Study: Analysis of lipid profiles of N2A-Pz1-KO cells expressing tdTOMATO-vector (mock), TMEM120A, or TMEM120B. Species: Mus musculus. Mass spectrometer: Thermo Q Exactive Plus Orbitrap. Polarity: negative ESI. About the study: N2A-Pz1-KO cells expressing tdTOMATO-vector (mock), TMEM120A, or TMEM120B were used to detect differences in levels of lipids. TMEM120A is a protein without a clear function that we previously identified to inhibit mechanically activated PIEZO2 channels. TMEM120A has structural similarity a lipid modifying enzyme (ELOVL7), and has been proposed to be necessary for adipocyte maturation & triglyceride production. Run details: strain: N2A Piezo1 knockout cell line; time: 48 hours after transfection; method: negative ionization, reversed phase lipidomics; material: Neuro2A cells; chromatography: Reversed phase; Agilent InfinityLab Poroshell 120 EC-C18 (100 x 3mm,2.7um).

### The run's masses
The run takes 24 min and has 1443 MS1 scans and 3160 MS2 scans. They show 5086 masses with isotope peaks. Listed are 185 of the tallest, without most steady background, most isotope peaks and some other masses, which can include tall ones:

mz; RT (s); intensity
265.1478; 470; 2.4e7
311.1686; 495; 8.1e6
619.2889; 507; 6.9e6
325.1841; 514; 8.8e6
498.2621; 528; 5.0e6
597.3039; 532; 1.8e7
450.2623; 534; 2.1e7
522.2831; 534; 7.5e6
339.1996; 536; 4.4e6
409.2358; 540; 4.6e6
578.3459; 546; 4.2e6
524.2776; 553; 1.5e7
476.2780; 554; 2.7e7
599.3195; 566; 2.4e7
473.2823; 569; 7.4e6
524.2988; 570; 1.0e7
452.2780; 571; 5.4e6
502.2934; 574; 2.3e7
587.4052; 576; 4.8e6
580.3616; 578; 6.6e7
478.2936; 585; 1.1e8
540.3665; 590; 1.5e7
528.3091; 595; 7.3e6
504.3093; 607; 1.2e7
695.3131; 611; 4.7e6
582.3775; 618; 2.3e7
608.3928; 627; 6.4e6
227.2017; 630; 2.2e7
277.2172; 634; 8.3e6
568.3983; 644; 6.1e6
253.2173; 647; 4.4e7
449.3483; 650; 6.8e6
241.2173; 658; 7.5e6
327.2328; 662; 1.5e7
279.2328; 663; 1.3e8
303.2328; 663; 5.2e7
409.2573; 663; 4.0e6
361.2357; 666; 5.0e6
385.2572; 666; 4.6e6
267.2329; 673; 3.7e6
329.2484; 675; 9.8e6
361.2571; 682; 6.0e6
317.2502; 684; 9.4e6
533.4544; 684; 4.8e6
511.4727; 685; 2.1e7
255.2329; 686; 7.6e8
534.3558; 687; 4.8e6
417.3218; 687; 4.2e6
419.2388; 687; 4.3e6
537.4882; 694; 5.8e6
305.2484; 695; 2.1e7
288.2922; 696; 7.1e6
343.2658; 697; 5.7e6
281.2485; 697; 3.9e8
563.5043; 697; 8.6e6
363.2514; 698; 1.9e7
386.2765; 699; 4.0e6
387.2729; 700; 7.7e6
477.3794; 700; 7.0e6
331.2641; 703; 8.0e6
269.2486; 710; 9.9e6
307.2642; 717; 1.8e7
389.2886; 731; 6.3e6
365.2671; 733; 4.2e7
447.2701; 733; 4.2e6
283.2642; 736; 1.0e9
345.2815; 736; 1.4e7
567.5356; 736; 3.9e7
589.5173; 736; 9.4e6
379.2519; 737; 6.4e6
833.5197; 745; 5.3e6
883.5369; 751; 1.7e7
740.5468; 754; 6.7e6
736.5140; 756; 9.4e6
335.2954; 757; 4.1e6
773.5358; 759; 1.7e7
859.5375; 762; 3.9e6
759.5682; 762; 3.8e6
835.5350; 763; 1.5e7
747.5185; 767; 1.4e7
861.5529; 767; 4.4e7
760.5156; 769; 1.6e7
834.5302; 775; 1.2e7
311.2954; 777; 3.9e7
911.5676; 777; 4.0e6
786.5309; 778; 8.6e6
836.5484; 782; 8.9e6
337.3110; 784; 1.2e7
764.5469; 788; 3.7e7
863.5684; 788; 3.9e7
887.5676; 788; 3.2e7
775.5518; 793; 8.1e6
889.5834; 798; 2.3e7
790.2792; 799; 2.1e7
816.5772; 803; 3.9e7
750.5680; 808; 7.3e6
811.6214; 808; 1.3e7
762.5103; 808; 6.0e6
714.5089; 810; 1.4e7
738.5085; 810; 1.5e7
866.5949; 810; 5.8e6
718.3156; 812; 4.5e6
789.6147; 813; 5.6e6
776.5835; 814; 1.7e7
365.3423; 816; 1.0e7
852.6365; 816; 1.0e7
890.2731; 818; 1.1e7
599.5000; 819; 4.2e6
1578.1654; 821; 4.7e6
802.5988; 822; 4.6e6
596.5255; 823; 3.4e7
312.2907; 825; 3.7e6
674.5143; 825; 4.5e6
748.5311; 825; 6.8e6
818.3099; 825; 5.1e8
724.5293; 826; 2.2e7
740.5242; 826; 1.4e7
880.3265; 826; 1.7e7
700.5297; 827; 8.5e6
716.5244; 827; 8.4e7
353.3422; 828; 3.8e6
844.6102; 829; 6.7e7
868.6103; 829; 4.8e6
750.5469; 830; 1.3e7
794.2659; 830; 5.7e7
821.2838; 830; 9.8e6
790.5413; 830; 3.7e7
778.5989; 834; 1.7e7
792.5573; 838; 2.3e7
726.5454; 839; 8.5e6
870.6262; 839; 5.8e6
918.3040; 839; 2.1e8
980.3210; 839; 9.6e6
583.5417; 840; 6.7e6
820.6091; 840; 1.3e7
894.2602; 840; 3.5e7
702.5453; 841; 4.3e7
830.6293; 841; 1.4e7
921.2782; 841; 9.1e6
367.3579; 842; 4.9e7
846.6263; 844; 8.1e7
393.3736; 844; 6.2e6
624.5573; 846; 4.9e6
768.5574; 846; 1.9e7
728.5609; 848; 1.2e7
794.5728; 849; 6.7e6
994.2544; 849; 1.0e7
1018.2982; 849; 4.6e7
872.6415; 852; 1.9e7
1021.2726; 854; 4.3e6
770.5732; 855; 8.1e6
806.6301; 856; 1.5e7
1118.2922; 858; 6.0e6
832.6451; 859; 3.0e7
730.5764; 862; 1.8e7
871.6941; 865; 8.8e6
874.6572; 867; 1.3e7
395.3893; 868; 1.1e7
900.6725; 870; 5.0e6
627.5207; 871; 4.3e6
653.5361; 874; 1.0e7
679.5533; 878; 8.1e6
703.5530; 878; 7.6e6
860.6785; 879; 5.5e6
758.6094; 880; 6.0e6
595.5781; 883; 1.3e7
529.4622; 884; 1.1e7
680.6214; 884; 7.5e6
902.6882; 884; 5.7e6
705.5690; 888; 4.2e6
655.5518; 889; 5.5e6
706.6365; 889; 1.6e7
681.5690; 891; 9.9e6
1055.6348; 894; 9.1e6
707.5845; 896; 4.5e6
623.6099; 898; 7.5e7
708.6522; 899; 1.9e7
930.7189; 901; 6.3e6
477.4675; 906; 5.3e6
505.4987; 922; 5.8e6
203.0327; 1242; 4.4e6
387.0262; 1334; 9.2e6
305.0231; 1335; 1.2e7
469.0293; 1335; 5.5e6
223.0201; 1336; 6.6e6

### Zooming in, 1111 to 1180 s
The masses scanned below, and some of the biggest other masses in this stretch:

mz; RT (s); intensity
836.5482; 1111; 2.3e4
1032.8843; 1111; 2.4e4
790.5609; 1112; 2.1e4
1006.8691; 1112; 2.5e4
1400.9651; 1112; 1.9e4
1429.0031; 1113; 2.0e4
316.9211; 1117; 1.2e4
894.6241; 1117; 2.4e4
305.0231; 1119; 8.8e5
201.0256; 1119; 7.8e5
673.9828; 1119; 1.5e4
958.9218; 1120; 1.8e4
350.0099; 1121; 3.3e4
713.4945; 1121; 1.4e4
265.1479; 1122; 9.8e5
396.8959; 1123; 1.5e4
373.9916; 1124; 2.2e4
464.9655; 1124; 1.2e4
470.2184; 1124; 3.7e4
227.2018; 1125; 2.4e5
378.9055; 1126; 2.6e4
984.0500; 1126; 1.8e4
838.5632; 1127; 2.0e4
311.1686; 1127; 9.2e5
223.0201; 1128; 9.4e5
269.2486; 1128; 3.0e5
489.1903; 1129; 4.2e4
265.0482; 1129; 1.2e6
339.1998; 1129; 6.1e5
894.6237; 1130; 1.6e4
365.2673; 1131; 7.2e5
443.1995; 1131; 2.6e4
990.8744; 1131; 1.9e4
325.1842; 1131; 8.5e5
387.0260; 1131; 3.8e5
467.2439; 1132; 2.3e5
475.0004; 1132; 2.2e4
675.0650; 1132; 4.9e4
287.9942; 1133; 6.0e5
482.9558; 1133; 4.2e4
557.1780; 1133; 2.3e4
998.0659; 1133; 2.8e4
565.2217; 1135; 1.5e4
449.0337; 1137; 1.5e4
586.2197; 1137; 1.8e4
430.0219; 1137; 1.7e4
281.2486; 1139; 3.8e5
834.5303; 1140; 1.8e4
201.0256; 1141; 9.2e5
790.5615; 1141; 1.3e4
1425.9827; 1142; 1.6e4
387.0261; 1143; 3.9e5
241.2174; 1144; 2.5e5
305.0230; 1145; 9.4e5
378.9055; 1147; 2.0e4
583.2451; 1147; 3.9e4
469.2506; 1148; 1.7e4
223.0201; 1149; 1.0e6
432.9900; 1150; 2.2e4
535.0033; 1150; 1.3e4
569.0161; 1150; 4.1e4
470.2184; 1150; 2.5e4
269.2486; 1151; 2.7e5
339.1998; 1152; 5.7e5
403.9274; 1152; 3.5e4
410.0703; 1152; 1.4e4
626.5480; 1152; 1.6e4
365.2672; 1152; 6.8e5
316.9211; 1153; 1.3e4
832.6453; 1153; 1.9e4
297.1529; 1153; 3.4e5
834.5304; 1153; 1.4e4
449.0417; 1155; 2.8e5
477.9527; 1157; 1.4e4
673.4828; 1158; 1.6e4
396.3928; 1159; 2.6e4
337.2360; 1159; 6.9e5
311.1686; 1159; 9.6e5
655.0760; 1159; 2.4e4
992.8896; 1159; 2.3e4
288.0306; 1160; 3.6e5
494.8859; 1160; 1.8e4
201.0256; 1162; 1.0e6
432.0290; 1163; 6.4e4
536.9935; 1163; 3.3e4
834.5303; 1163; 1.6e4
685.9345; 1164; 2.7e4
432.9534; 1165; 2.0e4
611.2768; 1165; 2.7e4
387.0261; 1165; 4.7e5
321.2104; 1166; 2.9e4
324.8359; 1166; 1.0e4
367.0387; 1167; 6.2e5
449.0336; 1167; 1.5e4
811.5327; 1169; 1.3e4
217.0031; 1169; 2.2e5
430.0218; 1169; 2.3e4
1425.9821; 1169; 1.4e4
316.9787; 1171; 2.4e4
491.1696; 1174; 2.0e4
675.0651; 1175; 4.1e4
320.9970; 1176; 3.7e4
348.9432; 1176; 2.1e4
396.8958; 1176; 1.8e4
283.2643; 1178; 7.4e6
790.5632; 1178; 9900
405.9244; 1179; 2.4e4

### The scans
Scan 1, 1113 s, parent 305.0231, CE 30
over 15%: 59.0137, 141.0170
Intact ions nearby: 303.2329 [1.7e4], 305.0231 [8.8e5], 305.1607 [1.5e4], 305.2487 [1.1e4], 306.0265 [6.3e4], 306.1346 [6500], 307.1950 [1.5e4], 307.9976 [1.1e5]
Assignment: Probably not a sample metabolite as such: salt cluster ion, C8H12O8Na3-.

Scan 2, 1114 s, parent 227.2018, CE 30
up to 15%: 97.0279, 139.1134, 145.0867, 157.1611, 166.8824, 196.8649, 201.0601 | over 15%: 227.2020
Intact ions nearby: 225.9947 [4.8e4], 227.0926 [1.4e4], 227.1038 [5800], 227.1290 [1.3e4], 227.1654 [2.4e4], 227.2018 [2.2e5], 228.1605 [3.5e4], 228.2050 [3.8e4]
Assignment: Tentative composition C14H27O2-.

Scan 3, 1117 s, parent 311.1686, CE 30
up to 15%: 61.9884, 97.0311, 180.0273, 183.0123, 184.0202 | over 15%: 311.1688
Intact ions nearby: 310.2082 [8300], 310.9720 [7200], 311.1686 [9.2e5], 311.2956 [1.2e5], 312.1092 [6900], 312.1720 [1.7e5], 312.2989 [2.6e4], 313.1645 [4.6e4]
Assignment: Tentative composition C17H27O3S-. Class: Benzene and substituted derivatives.
Fragment ions: 311.1688: C17H27O3S- precursor; 184.0202: C8H8O3S-•; 183.0123: C8H7O3S-

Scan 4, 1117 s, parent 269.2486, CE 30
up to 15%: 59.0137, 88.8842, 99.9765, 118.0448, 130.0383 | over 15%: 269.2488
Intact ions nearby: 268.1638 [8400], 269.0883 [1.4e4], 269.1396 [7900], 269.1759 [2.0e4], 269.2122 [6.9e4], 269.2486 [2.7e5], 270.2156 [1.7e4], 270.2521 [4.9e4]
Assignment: Tentative composition C17H33O2-.

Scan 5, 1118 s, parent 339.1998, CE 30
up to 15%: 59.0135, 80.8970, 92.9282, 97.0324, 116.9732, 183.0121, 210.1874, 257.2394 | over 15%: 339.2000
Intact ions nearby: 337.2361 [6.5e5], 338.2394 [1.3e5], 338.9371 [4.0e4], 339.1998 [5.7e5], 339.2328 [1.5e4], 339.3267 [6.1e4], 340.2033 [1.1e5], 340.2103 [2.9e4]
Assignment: Tentative composition C19H31O3S-.

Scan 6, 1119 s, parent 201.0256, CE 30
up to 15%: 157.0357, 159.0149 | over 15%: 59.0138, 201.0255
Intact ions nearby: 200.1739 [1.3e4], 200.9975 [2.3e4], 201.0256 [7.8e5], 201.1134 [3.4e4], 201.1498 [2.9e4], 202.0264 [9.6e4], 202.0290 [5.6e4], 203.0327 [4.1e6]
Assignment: Tentative formulas, best first: C5H5N4O5- 0.20.

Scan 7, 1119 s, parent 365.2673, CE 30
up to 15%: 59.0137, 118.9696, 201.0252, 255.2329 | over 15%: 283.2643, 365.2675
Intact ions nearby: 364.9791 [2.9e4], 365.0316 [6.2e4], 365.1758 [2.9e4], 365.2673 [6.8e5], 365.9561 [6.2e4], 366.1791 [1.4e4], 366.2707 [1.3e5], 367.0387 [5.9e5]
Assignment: Low-mass fragments fit 59.0137 C2H3O2-.

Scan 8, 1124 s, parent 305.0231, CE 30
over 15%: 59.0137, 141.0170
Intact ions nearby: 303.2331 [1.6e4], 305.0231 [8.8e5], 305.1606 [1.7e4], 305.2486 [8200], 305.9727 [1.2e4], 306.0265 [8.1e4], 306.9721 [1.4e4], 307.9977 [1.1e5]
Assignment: Probably not a sample metabolite as such: salt cluster ion, C8H12O8Na3-.

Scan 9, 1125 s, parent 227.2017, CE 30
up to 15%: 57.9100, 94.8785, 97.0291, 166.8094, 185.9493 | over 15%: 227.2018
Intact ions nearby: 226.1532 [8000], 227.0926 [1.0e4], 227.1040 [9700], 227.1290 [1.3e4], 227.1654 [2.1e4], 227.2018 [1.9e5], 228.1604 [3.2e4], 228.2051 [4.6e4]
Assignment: Tentative composition C14H27O2-.

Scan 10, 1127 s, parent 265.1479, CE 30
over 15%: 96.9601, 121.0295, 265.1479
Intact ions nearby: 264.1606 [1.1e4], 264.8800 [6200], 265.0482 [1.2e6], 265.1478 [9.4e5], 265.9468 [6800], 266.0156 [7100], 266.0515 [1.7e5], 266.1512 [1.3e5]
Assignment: The ion is C12H25O4S-. The spectrum may be mixed.

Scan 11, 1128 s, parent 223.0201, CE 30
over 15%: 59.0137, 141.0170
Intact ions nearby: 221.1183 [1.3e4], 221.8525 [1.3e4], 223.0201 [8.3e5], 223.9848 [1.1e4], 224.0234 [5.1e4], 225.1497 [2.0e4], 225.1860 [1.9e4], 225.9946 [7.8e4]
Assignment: Probably not a sample metabolite as such: salt cluster ion, C6H9O6Na2-.

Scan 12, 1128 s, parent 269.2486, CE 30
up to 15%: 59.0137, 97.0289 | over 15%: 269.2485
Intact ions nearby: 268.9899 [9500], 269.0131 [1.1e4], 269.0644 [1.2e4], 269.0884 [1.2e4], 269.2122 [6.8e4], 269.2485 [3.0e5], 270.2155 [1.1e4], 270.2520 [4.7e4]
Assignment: Tentative composition C17H33O2-. A better scan would help confirm this.
Fragment ions: 269.2485: C17H33O2- precursor; 59.0137: C2H3O2-

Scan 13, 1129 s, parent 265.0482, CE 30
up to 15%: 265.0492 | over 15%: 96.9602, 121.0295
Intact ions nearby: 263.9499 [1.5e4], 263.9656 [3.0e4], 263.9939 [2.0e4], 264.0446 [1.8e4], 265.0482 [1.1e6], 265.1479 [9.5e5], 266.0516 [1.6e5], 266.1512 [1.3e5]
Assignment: Tentative formulas, best first: C11H9N2O6- 0.15.

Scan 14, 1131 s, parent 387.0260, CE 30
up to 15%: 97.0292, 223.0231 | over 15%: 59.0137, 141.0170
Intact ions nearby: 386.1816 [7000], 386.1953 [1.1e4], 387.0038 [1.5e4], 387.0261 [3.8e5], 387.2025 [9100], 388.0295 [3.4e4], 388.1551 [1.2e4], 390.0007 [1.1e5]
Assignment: Probably not a sample metabolite as such: salt cluster ion, C10H15O10Na4-.

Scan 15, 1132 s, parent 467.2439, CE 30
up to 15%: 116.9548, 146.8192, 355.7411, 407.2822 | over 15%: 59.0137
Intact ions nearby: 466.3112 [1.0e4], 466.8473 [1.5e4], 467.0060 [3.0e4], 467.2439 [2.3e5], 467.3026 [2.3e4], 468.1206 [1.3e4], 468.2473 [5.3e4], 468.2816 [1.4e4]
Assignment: Low-mass fragments fit 59.0137 C2H3O2-. Tentative formulas, best first: C28H35O6- 0.51. Top candidate: [M-H]- of C28H36O6.

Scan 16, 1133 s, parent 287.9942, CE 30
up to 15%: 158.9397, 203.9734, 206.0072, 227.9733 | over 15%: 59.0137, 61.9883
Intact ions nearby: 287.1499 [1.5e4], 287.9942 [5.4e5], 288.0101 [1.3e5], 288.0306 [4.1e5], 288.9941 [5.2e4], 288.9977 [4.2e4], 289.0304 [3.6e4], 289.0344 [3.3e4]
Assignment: Low-mass fragments fit 59.0137 C2H3O2-. Tentative formulas, best first: C6H11NO8PS- 0.17. The spectrum may be mixed.

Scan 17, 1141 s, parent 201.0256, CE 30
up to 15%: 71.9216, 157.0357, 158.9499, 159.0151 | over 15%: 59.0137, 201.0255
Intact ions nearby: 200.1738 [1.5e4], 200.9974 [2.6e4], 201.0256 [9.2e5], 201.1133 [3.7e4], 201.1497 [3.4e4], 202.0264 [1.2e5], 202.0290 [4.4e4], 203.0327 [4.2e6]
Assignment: Tentative formulas, best first: C5H5N4O5- 0.34.

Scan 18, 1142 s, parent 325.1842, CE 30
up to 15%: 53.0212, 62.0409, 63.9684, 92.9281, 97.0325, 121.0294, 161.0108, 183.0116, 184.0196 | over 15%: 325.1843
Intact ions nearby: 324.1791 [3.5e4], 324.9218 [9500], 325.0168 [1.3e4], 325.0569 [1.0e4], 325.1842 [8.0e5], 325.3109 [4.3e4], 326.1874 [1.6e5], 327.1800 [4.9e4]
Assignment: Ion C18H29O3S-, likely [M-H]- of C18H30O3S; structure open. A better scan would help confirm this.
Fragment ions: 325.1843: C18H29O3S- precursor; 184.0196: C8H8O3S-•; 183.0116: C8H7O3S-; 121.0294: C7H5O2-

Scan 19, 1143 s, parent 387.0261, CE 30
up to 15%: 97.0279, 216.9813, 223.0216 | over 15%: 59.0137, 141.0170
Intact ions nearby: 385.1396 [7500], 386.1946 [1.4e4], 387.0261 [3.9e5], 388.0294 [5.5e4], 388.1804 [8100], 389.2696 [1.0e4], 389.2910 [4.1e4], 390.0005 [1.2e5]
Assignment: Probably not a sample metabolite as such: salt cluster ion, C10H15O10Na4-.

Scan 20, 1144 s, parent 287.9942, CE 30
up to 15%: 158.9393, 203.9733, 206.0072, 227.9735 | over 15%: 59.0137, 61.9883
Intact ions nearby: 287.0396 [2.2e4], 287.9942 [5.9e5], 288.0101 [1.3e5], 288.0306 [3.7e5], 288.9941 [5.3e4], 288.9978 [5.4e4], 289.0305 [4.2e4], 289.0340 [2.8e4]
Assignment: Low-mass fragments fit 59.0137 C2H3O2-. Tentative formulas, best first: C6H11NO8PS- 0.11.

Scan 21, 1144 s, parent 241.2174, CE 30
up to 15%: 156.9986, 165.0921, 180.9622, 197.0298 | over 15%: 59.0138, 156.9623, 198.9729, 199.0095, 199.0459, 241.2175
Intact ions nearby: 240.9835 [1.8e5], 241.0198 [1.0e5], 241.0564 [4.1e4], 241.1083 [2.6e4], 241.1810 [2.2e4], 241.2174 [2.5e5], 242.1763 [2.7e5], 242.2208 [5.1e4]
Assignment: Ion C15H29O2-, likely [M-H]- of C15H30O2; structure open. The spectrum may be mixed.

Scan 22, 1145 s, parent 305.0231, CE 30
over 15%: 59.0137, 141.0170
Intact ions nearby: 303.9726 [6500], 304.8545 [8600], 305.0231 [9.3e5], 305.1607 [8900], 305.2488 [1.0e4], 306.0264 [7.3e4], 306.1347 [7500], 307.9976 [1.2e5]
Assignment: Probably not a sample metabolite as such: salt cluster ion, C8H12O8Na3-.

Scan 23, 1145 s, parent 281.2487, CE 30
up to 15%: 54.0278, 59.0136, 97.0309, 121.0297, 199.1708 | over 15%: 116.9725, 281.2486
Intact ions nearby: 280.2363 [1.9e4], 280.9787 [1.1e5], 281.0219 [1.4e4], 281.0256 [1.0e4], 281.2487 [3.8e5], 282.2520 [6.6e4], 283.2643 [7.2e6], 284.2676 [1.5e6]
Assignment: Tentative composition C18H33O2-.

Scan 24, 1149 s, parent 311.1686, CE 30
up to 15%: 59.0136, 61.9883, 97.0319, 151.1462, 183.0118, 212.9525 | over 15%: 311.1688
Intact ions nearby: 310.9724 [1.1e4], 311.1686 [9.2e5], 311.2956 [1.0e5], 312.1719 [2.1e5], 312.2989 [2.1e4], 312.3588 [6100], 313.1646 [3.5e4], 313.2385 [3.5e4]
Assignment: The ion is C17H27O3S-. A better scan would help confirm this.
Fragment ions: 311.1688: C17H27O3S- precursor; 183.0118: C8H7O3S-; 59.0136: C2H3O2-

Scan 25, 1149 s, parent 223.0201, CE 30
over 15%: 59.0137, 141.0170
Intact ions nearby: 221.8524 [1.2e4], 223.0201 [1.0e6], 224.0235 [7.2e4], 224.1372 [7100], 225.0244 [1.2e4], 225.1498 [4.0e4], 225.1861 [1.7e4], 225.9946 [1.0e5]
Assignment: Probably not a sample metabolite as such: salt cluster ion, C6H9O6Na2-.

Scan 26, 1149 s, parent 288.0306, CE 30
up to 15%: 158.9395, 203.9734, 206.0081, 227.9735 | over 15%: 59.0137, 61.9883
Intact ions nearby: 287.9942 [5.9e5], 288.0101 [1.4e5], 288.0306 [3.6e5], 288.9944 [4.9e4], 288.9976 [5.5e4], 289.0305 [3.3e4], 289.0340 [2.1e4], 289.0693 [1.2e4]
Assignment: Low-mass fragments fit 59.0137 C2H3O2-. Tentative formulas, best first: C9H10N3O6S- 0.86; C7H15NO7PS- 0.14. The spectrum may be mixed.

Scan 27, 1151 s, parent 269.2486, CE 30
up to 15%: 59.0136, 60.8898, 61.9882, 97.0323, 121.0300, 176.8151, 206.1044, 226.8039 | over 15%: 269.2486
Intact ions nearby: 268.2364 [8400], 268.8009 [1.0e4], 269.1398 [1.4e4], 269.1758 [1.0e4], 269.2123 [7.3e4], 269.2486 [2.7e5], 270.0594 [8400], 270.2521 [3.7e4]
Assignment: Tentative composition C17H33O2-.

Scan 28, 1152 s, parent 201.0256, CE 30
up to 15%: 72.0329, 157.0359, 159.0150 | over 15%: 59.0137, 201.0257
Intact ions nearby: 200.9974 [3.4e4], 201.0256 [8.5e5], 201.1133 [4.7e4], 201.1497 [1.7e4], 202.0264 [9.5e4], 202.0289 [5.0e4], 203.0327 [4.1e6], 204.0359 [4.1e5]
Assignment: Tentative formulas, best first: C5H5N4O5- 0.32.

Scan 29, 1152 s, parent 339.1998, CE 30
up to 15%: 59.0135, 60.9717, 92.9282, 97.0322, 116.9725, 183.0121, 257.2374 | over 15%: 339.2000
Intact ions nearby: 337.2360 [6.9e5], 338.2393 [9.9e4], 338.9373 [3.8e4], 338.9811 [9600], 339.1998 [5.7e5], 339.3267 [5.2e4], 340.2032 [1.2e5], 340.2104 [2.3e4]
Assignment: Tentative composition C19H31O3S-.

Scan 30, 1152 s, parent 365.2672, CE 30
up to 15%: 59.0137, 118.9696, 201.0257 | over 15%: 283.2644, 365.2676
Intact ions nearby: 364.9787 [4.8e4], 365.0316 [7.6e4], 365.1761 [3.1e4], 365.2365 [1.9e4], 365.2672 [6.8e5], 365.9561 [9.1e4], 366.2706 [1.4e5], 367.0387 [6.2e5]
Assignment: Low-mass fragments fit 59.0137 C2H3O2-. Tentative formulas, best first: C20H36F3O2- 0.11.

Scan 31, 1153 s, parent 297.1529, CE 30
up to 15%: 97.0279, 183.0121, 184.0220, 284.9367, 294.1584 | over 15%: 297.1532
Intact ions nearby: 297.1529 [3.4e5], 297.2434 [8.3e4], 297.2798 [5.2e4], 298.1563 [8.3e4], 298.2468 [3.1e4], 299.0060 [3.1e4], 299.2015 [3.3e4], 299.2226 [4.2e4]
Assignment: Tentative composition C16H25O3S-.

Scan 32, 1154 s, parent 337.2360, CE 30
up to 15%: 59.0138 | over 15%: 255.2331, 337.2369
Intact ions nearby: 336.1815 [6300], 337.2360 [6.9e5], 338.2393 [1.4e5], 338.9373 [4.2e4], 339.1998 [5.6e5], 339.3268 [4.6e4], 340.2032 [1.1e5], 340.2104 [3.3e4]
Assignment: Tentative composition C18H34NaO4-. Another ion of the same compound would help confirm this.
Fragment ions: 337.2369: C18H34NaO4- precursor; 255.2331: C16H31O2- (C2H3NaO2 lost); 59.0138: C2H3O2-

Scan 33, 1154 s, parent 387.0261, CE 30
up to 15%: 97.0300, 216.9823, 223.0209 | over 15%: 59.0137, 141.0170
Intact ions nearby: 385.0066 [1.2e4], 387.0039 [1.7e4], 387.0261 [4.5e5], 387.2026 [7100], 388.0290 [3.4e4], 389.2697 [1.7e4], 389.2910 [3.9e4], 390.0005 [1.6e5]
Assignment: Probably not a sample metabolite as such: salt cluster ion, C10H15O10Na4-.

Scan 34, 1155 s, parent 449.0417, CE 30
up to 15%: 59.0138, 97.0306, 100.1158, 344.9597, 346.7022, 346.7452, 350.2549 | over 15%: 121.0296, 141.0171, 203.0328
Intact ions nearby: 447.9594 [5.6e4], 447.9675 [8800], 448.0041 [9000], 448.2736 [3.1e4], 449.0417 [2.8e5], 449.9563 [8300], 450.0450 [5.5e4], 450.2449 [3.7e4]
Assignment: Low-mass fragments fit 97.0306 C5H5O2-, 59.0138 C2H3O2-.

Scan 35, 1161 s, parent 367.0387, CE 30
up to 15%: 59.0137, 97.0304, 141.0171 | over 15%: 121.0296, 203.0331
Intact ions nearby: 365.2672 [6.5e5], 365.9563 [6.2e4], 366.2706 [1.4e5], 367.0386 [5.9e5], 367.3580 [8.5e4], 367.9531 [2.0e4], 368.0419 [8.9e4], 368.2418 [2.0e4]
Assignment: Low-mass fragments fit 97.0304 C5H5O2-, 59.0137 C2H3O2-.

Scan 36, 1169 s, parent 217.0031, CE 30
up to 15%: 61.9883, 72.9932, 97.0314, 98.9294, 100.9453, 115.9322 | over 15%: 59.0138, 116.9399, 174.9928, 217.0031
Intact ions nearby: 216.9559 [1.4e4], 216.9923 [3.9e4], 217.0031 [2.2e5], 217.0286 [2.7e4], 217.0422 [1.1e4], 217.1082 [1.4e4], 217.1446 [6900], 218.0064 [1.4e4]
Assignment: Precursor loses C2H2O to 174.9928. Low-mass fragments fit 72.9932 C2HO3-, 59.0138 C2H3O2-.

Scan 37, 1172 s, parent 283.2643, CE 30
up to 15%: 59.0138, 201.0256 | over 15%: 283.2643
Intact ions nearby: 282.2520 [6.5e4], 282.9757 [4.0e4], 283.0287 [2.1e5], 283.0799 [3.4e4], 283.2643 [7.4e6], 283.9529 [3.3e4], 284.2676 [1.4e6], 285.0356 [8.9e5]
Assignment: The ion is C18H35O2-.

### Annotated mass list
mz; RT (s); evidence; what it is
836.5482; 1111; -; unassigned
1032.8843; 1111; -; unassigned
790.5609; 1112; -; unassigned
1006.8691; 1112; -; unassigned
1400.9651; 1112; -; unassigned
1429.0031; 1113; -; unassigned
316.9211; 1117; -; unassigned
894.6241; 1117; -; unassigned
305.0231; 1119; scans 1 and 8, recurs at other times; probably a salt cluster ion (perhaps background, or a peak's tail)
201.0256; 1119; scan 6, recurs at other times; unassigned (perhaps background, or a peak's tail)
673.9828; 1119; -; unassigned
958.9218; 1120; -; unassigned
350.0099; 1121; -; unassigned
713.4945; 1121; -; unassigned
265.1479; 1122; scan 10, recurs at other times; probably C12H25O4S- (the spectrum may be mixed) (perhaps background, or a peak's tail)
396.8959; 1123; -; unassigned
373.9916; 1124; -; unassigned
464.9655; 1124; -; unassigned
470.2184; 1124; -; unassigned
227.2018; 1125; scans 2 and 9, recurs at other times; tentatively C14H27O2- (perhaps background, or a peak's tail)
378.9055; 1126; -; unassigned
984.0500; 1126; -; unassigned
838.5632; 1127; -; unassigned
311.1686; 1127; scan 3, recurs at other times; tentatively C17H27O3S- (perhaps background, or a peak's tail)
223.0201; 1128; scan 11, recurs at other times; probably a salt cluster ion (perhaps background, or a peak's tail)
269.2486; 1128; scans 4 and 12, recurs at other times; tentatively C17H33O2- (perhaps background, or a peak's tail)
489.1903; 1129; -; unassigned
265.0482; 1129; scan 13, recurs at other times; unassigned (perhaps background, or a peak's tail)
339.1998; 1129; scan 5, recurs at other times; tentatively C19H31O3S- (perhaps background, or a peak's tail)
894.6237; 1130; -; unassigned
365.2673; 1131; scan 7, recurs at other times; unassigned (perhaps background, or a peak's tail)
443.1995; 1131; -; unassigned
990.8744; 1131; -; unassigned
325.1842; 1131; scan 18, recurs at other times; probably C18H30O3S [M-H]- (perhaps background, or a peak's tail)
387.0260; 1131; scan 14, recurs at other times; probably a salt cluster ion (perhaps background, or a peak's tail)
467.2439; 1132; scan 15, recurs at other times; unassigned (perhaps background, or a peak's tail)
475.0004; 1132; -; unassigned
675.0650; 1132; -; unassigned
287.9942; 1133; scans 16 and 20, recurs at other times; unassigned (perhaps background, or a peak's tail)
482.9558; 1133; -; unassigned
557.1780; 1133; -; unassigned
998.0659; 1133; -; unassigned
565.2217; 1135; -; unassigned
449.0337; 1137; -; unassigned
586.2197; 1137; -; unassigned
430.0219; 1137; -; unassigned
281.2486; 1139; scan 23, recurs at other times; tentatively C18H33O2- (perhaps background, or a peak's tail)
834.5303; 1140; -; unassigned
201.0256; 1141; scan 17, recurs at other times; unassigned (perhaps background, or a peak's tail)
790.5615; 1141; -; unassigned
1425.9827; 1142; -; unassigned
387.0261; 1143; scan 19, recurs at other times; probably a salt cluster ion (perhaps background, or a peak's tail)
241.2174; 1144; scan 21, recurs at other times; probably C15H30O2 [M-H]- (the spectrum may be mixed) (perhaps background, or a peak's tail)
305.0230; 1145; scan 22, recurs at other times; probably a salt cluster ion (perhaps background, or a peak's tail)
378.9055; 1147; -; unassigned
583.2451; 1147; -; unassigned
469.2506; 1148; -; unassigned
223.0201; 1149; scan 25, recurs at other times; probably a salt cluster ion (perhaps background, or a peak's tail)
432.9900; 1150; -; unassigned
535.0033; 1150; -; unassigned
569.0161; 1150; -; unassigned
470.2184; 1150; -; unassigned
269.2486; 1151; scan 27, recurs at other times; tentatively C17H33O2- (perhaps background, or a peak's tail)
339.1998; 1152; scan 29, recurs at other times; tentatively C19H31O3S- (perhaps background, or a peak's tail)
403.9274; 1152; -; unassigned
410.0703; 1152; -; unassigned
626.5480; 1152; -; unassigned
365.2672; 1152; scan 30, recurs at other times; unassigned (perhaps background, or a peak's tail)
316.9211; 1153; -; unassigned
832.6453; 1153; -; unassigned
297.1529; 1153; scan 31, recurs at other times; tentatively C16H25O3S- (perhaps background, or a peak's tail)
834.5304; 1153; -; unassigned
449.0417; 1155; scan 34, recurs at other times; unassigned (perhaps background, or a peak's tail)
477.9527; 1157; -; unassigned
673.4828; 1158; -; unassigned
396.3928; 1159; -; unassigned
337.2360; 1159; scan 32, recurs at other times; tentatively C18H34NaO4- (perhaps background, or a peak's tail)
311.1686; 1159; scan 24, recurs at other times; probably C17H27O3S- (perhaps background, or a peak's tail)
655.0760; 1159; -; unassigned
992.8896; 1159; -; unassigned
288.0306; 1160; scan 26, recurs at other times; unassigned (perhaps background, or a peak's tail)
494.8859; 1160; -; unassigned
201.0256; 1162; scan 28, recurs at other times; unassigned (perhaps background, or a peak's tail)
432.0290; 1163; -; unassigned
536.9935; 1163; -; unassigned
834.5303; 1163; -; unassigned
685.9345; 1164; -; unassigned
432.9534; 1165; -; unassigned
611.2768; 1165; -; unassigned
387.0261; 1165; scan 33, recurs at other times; probably a salt cluster ion (perhaps background, or a peak's tail)
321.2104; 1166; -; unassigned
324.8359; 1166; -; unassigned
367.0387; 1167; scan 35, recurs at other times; unassigned (perhaps background, or a peak's tail)
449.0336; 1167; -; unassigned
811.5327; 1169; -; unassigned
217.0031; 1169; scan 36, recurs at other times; unassigned (perhaps background, or a peak's tail)
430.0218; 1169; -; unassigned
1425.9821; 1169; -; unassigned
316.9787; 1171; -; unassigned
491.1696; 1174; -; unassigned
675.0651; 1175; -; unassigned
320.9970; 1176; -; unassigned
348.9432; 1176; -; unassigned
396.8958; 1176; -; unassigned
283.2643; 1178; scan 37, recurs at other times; probably C18H35O2- (perhaps background, or a peak's tail)
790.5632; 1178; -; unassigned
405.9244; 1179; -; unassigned